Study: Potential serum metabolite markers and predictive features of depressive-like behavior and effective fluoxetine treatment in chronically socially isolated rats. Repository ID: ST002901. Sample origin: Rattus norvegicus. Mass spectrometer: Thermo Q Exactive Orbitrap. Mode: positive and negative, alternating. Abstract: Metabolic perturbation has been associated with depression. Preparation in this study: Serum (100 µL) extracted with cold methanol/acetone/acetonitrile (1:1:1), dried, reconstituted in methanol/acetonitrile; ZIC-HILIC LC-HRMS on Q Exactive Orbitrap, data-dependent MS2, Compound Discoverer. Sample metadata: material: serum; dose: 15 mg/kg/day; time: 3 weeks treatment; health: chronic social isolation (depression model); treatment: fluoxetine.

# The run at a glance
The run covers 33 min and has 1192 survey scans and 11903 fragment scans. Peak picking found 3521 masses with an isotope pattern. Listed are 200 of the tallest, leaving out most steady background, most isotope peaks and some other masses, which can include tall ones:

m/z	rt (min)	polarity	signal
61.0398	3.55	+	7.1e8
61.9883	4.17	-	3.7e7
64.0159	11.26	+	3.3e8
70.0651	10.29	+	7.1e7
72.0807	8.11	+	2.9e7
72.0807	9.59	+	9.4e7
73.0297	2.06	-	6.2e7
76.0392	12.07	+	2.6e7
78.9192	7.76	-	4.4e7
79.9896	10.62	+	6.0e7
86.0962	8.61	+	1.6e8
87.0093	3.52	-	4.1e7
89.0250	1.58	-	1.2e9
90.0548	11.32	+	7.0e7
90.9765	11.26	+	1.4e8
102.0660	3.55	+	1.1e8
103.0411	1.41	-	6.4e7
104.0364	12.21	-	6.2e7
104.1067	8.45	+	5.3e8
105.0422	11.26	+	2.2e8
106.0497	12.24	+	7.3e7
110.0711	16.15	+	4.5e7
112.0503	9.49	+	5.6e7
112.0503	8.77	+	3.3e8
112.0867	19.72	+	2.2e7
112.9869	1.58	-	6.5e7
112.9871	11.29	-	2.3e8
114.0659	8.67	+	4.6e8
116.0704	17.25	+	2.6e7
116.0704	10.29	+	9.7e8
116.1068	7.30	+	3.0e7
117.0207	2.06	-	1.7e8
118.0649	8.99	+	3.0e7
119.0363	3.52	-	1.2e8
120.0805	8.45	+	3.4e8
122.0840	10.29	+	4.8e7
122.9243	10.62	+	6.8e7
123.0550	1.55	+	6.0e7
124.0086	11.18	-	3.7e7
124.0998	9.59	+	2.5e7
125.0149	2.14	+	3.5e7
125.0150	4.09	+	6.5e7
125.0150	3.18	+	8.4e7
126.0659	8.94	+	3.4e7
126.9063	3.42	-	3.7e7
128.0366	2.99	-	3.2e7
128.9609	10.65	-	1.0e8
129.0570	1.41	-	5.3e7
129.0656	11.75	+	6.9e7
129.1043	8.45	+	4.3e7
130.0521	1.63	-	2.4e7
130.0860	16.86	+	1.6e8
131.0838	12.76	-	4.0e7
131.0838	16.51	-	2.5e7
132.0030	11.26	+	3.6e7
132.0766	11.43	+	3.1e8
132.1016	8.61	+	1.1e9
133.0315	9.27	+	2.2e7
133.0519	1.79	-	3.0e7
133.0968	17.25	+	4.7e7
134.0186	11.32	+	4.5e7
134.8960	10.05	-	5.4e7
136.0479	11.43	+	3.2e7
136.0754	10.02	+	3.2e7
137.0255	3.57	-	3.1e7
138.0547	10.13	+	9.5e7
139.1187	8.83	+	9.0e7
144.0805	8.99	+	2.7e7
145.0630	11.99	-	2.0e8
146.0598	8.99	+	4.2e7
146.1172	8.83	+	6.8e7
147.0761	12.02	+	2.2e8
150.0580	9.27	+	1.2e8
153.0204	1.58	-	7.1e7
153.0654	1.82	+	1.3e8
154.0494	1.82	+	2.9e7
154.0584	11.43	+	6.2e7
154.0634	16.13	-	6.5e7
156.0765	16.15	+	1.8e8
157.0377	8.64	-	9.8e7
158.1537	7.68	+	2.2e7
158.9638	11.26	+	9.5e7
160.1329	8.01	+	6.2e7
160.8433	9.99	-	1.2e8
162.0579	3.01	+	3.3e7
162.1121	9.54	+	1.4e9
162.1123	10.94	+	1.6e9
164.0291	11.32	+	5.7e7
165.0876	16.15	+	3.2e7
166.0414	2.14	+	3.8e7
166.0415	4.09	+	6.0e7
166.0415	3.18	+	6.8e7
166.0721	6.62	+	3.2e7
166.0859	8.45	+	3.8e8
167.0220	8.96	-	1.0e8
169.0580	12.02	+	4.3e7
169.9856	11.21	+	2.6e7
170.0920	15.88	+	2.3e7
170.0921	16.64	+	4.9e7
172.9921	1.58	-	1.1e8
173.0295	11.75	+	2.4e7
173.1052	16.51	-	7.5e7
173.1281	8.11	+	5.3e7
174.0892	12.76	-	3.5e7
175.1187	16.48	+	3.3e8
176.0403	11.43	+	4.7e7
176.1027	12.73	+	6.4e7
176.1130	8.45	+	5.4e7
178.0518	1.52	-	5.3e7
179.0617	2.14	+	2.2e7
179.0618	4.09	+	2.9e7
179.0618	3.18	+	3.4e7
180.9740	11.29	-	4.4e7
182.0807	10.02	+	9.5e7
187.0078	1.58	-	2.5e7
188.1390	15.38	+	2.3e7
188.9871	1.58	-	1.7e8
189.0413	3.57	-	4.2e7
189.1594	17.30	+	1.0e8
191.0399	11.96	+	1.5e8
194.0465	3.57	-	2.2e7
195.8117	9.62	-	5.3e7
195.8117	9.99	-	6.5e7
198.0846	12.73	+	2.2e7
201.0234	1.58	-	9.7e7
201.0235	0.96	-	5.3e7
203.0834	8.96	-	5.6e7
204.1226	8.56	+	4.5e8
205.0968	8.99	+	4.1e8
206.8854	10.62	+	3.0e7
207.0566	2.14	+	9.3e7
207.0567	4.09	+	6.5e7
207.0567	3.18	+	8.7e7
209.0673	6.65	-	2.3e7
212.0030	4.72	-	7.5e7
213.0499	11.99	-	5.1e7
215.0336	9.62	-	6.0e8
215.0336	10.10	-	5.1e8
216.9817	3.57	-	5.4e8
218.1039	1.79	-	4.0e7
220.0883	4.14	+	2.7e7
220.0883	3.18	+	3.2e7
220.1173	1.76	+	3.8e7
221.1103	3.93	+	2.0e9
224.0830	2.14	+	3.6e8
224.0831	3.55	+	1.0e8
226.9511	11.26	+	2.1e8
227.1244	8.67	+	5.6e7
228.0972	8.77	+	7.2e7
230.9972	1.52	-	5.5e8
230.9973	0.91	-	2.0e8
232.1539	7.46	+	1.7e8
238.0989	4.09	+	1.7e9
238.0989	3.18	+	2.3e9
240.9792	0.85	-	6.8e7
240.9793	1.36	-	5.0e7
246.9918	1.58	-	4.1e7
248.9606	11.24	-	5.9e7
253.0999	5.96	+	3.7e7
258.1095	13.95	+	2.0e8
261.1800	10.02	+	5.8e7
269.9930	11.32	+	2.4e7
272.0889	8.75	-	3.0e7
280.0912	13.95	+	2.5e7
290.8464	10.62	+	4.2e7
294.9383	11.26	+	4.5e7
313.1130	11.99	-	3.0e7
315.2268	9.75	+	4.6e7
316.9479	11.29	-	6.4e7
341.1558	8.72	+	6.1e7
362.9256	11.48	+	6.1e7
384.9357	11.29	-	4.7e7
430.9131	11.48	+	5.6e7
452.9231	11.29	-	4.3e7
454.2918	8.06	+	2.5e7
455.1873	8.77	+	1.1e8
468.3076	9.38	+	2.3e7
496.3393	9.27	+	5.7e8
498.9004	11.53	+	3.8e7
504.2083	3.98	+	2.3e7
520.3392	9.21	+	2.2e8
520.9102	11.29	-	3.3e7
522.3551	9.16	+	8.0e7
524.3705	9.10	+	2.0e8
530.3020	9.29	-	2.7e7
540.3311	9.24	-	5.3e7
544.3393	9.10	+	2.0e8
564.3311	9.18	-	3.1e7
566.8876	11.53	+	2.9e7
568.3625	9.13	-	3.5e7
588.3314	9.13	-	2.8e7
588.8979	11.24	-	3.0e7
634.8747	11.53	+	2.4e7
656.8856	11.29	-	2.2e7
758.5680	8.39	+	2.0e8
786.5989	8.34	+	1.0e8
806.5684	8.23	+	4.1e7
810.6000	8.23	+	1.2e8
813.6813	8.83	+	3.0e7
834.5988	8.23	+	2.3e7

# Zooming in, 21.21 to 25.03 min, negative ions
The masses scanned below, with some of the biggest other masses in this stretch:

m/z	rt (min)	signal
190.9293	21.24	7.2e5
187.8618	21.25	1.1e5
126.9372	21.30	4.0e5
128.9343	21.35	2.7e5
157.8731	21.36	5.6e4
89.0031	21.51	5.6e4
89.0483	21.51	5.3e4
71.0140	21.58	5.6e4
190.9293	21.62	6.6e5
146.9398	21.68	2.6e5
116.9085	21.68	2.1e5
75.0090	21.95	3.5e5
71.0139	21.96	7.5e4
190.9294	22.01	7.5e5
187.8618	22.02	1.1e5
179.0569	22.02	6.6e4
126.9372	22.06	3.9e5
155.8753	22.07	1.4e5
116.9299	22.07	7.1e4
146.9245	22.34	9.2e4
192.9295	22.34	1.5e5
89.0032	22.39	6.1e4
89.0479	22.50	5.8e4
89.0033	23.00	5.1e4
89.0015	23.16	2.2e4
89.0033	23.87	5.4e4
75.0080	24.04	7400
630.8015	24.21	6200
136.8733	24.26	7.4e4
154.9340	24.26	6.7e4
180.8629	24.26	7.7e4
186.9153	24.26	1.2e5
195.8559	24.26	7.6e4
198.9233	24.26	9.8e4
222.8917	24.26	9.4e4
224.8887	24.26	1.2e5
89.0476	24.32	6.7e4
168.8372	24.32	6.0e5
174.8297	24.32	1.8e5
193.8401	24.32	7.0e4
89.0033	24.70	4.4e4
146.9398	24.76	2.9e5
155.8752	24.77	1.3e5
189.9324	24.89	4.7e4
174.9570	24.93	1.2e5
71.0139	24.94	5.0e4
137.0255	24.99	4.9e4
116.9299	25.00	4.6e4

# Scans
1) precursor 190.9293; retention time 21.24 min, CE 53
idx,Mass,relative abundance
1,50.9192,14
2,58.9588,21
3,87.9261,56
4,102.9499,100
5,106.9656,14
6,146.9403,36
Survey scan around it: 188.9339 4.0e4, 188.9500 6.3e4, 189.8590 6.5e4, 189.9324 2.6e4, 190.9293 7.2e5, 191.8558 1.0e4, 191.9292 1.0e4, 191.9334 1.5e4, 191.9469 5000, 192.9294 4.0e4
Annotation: Reads as inorganic or metal-containing ion.

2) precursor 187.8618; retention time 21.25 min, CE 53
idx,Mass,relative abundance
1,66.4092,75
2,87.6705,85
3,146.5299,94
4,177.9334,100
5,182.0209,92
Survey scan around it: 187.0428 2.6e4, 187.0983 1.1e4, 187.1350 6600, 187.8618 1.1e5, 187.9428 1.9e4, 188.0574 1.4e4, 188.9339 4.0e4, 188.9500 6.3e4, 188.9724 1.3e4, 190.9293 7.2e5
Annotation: Reads as inorganic or metal-containing ion. A better scan would help confirm this.

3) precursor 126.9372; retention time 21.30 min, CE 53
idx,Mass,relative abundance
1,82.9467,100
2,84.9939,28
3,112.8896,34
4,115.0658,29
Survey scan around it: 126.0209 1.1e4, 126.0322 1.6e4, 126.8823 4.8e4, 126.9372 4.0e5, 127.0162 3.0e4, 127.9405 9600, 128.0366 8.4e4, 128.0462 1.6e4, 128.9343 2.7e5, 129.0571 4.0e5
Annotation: Reads as inorganic or metal-containing ion. A better scan would help confirm this.

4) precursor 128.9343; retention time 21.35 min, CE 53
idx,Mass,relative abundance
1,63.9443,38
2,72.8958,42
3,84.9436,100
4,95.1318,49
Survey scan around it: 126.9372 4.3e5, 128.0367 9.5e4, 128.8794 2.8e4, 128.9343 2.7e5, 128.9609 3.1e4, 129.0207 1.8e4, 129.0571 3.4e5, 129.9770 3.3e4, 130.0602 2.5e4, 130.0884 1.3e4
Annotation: Reads as inorganic or metal-containing ion. The spectrum may be mixed.

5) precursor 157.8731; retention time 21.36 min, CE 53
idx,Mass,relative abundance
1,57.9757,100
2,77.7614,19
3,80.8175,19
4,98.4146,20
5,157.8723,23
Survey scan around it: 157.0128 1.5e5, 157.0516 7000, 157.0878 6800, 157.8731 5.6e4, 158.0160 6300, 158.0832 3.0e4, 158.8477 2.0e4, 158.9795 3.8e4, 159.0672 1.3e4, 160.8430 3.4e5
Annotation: Reads as inorganic or metal-containing ion. A better scan would help confirm this.

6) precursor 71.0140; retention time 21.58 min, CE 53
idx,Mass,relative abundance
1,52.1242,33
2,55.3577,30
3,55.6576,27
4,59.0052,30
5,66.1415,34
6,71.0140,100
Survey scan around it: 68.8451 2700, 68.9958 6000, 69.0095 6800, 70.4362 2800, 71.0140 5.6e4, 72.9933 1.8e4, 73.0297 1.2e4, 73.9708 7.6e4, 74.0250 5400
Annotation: Ion formula probably C3H3O2-. This ion alone may not settle the call. Much of the strong signal is not assigned to this ion.

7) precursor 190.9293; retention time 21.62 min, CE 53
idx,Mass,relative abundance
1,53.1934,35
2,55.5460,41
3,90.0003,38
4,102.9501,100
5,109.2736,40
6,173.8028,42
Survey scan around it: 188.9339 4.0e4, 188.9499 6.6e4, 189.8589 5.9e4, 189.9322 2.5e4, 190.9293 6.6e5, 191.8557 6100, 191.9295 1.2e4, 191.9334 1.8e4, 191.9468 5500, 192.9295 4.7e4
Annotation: Reads as inorganic or metal-containing ion. A better scan would help confirm this.

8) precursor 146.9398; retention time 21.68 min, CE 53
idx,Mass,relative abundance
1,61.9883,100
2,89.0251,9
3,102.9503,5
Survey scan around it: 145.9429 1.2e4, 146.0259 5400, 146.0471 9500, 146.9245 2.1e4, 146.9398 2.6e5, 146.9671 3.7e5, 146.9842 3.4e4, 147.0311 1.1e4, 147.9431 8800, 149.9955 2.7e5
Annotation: Reads as inorganic or metal-containing ion. A better scan would help confirm this. The spectrum may be mixed.

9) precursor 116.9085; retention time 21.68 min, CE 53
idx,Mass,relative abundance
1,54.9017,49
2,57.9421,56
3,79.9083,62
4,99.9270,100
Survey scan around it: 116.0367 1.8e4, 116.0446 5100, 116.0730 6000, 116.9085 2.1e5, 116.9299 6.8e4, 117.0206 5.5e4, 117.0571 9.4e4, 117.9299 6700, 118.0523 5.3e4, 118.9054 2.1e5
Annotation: Reads as inorganic or metal-containing ion. The spectrum may be mixed.

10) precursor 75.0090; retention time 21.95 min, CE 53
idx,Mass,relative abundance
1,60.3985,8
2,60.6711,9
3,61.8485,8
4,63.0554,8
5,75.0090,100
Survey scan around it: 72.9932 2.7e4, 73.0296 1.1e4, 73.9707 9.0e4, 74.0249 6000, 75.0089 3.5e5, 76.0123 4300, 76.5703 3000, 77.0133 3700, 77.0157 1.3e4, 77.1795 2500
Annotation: The ion is C2H3O3-. A better scan would help confirm this.

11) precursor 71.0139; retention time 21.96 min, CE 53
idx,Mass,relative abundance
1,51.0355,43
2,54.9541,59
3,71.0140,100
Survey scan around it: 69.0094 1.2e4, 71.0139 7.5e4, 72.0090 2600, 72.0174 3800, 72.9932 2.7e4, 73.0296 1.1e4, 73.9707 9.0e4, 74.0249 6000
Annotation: Ion formula probably C3H3O2-. This ion alone may not settle the call. Much of the strong signal is not assigned to this ion.

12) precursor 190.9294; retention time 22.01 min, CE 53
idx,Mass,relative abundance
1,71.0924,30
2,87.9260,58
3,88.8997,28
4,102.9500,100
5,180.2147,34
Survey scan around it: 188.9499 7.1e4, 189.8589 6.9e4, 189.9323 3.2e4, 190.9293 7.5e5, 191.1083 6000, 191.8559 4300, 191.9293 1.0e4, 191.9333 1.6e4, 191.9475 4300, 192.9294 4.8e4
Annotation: Reads as inorganic or metal-containing ion.

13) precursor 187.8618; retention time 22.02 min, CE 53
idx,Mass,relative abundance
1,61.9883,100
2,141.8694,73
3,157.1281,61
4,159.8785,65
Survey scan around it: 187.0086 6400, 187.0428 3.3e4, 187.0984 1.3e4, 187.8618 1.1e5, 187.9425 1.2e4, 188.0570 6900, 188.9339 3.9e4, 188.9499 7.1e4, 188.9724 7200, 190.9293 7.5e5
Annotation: Reads as inorganic or metal-containing ion. A better scan would help confirm this.

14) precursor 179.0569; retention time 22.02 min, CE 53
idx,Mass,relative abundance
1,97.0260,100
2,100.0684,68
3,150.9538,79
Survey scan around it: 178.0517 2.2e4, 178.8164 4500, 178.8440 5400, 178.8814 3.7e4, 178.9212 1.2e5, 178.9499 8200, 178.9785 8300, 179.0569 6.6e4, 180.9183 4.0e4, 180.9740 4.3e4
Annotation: Ion formula probably C7H7N4O2-. Much of the strong signal is not assigned to this ion. The spectrum may be mixed.

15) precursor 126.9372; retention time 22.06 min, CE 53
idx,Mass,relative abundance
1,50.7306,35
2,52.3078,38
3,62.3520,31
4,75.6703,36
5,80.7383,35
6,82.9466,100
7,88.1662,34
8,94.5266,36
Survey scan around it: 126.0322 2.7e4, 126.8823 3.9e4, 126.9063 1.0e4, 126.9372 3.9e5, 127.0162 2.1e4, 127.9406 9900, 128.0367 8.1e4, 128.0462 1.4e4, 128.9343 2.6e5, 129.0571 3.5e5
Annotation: Reads as inorganic or metal-containing ion. A better scan would help confirm this.

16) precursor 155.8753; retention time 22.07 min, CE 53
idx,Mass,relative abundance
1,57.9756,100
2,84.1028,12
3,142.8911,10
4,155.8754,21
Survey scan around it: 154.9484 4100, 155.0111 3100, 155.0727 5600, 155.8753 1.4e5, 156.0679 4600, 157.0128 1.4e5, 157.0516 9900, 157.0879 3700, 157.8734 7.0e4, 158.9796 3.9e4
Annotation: Reads as inorganic or metal-containing ion. A better scan would help confirm this.

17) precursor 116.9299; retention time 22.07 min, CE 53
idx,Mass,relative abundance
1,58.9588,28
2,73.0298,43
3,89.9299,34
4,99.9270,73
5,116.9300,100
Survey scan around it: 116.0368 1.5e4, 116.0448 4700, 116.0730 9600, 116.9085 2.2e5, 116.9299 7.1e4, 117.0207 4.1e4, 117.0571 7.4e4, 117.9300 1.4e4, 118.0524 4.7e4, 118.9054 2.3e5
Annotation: Reads as inorganic or metal-containing ion. The spectrum may be mixed.

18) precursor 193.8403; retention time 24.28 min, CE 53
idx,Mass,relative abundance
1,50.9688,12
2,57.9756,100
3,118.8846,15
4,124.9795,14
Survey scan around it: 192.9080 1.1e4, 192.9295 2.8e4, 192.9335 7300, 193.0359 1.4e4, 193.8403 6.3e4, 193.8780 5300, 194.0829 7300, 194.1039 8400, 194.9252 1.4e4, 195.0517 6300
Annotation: Reads as inorganic or metal-containing ion.

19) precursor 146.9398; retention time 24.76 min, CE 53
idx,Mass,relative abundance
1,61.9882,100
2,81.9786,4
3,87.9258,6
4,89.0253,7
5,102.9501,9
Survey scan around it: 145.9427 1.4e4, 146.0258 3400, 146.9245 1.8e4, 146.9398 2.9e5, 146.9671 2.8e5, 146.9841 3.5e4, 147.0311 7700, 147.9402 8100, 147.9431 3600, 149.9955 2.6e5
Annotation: Reads as inorganic or metal-containing ion. A better scan would help confirm this. The spectrum may be mixed.

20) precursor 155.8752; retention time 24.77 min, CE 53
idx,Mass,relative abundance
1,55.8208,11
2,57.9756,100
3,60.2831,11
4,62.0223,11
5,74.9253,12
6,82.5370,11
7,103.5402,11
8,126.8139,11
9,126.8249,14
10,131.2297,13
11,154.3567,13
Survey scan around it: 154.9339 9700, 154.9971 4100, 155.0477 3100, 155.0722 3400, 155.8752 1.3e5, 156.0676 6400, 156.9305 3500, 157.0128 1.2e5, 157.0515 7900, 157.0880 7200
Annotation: Reads as inorganic or metal-containing ion. A better scan would help confirm this.

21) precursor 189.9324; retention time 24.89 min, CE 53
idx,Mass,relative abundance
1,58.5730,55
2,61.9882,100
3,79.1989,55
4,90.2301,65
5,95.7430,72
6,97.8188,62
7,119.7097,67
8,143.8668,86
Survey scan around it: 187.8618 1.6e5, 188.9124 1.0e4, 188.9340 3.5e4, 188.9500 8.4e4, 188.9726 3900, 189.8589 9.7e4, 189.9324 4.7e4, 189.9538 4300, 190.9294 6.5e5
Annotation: Reads as inorganic or metal-containing ion. A better scan would help confirm this. The spectrum may be mixed.

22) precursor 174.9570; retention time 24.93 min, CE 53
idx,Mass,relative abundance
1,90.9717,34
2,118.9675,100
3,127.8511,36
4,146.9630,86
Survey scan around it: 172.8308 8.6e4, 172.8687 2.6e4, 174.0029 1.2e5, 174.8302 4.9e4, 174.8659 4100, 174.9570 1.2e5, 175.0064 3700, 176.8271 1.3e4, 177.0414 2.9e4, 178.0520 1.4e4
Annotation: Reads as inorganic or metal-containing ion. A better scan would help confirm this.

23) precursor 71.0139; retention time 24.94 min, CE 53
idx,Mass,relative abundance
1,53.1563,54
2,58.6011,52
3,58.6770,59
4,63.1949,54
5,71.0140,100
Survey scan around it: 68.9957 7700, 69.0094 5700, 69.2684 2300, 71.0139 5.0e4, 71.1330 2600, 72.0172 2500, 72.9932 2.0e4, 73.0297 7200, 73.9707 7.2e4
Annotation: Ion formula probably C3H3O2-. This ion alone may not settle the call. Much of the strong signal is not assigned to this ion.

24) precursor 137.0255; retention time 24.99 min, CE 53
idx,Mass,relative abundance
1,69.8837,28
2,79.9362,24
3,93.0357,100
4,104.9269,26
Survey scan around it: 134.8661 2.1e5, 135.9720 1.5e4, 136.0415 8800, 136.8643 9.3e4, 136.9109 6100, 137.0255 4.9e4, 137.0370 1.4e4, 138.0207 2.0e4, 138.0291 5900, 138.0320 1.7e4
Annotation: Reads as inorganic or metal-containing ion. The spectrum may be mixed.

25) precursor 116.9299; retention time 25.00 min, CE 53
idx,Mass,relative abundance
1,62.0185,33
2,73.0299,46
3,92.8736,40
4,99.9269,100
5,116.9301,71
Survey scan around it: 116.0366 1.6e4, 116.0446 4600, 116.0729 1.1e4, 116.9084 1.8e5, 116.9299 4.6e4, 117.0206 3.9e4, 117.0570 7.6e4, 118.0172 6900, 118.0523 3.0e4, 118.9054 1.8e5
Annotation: Reads as inorganic or metal-containing ion. The spectrum may be mixed.

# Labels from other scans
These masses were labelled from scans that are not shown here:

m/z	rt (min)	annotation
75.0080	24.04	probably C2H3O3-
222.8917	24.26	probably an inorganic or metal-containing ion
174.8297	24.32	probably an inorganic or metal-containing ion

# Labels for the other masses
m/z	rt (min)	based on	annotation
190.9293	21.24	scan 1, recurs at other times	probably an inorganic or metal-containing ion (perhaps background, or a peak's tail)
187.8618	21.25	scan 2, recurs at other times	probably an inorganic or metal-containing ion (perhaps background, or a peak's tail)
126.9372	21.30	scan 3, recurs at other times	probably an inorganic or metal-containing ion (perhaps background, or a peak's tail)
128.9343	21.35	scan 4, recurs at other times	probably an inorganic or metal-containing ion (perhaps background, or a peak's tail)
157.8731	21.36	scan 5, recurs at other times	probably an inorganic or metal-containing ion (perhaps background, or a peak's tail)
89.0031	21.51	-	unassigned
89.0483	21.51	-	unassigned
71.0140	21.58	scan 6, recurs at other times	tentatively C3H3O2- (the spectrum may be mixed) (perhaps background, or a peak's tail)
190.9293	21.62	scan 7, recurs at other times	probably an inorganic or metal-containing ion (perhaps background, or a peak's tail)
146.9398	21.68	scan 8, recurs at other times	probably an inorganic or metal-containing ion (perhaps background, or a peak's tail)
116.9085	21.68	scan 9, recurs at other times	probably an inorganic or metal-containing ion (perhaps background, or a peak's tail)
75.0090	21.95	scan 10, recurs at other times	probably C2H3O3- (perhaps background, or a peak's tail)
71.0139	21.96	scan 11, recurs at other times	tentatively C3H3O2- (the spectrum may be mixed) (perhaps background, or a peak's tail)
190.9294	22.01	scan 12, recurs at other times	probably an inorganic or metal-containing ion (perhaps background, or a peak's tail)
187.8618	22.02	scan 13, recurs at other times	probably an inorganic or metal-containing ion (perhaps background, or a peak's tail)
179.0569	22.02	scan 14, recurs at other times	tentatively C7H7N4O2- (the spectrum may be mixed) (perhaps background, or a peak's tail)
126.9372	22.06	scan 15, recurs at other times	probably an inorganic or metal-containing ion (perhaps background, or a peak's tail)
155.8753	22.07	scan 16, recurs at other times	probably an inorganic or metal-containing ion (perhaps background, or a peak's tail)
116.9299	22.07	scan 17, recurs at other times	probably an inorganic or metal-containing ion (perhaps background, or a peak's tail)
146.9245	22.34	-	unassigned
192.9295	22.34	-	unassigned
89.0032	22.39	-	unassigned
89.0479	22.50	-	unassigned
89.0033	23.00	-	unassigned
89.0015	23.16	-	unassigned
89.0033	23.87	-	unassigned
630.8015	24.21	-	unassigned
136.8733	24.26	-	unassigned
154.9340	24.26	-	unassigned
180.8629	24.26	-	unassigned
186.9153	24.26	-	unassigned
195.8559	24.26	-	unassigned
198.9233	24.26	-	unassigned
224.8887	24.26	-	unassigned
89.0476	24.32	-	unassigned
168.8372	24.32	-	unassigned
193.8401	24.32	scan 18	probably an inorganic or metal-containing ion
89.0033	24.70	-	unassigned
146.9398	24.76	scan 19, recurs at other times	probably an inorganic or metal-containing ion (perhaps background, or a peak's tail)
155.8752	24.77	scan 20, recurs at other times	probably an inorganic or metal-containing ion (perhaps background, or a peak's tail)
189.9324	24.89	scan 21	probably an inorganic or metal-containing ion
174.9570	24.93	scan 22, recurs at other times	probably an inorganic or metal-containing ion (perhaps background, or a peak's tail)
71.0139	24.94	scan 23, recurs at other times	tentatively C3H3O2- (the spectrum may be mixed) (perhaps background, or a peak's tail)
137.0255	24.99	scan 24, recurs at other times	probably an inorganic or metal-containing ion (perhaps background, or a peak's tail)
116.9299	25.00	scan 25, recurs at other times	probably an inorganic or metal-containing ion (perhaps background, or a peak's tail)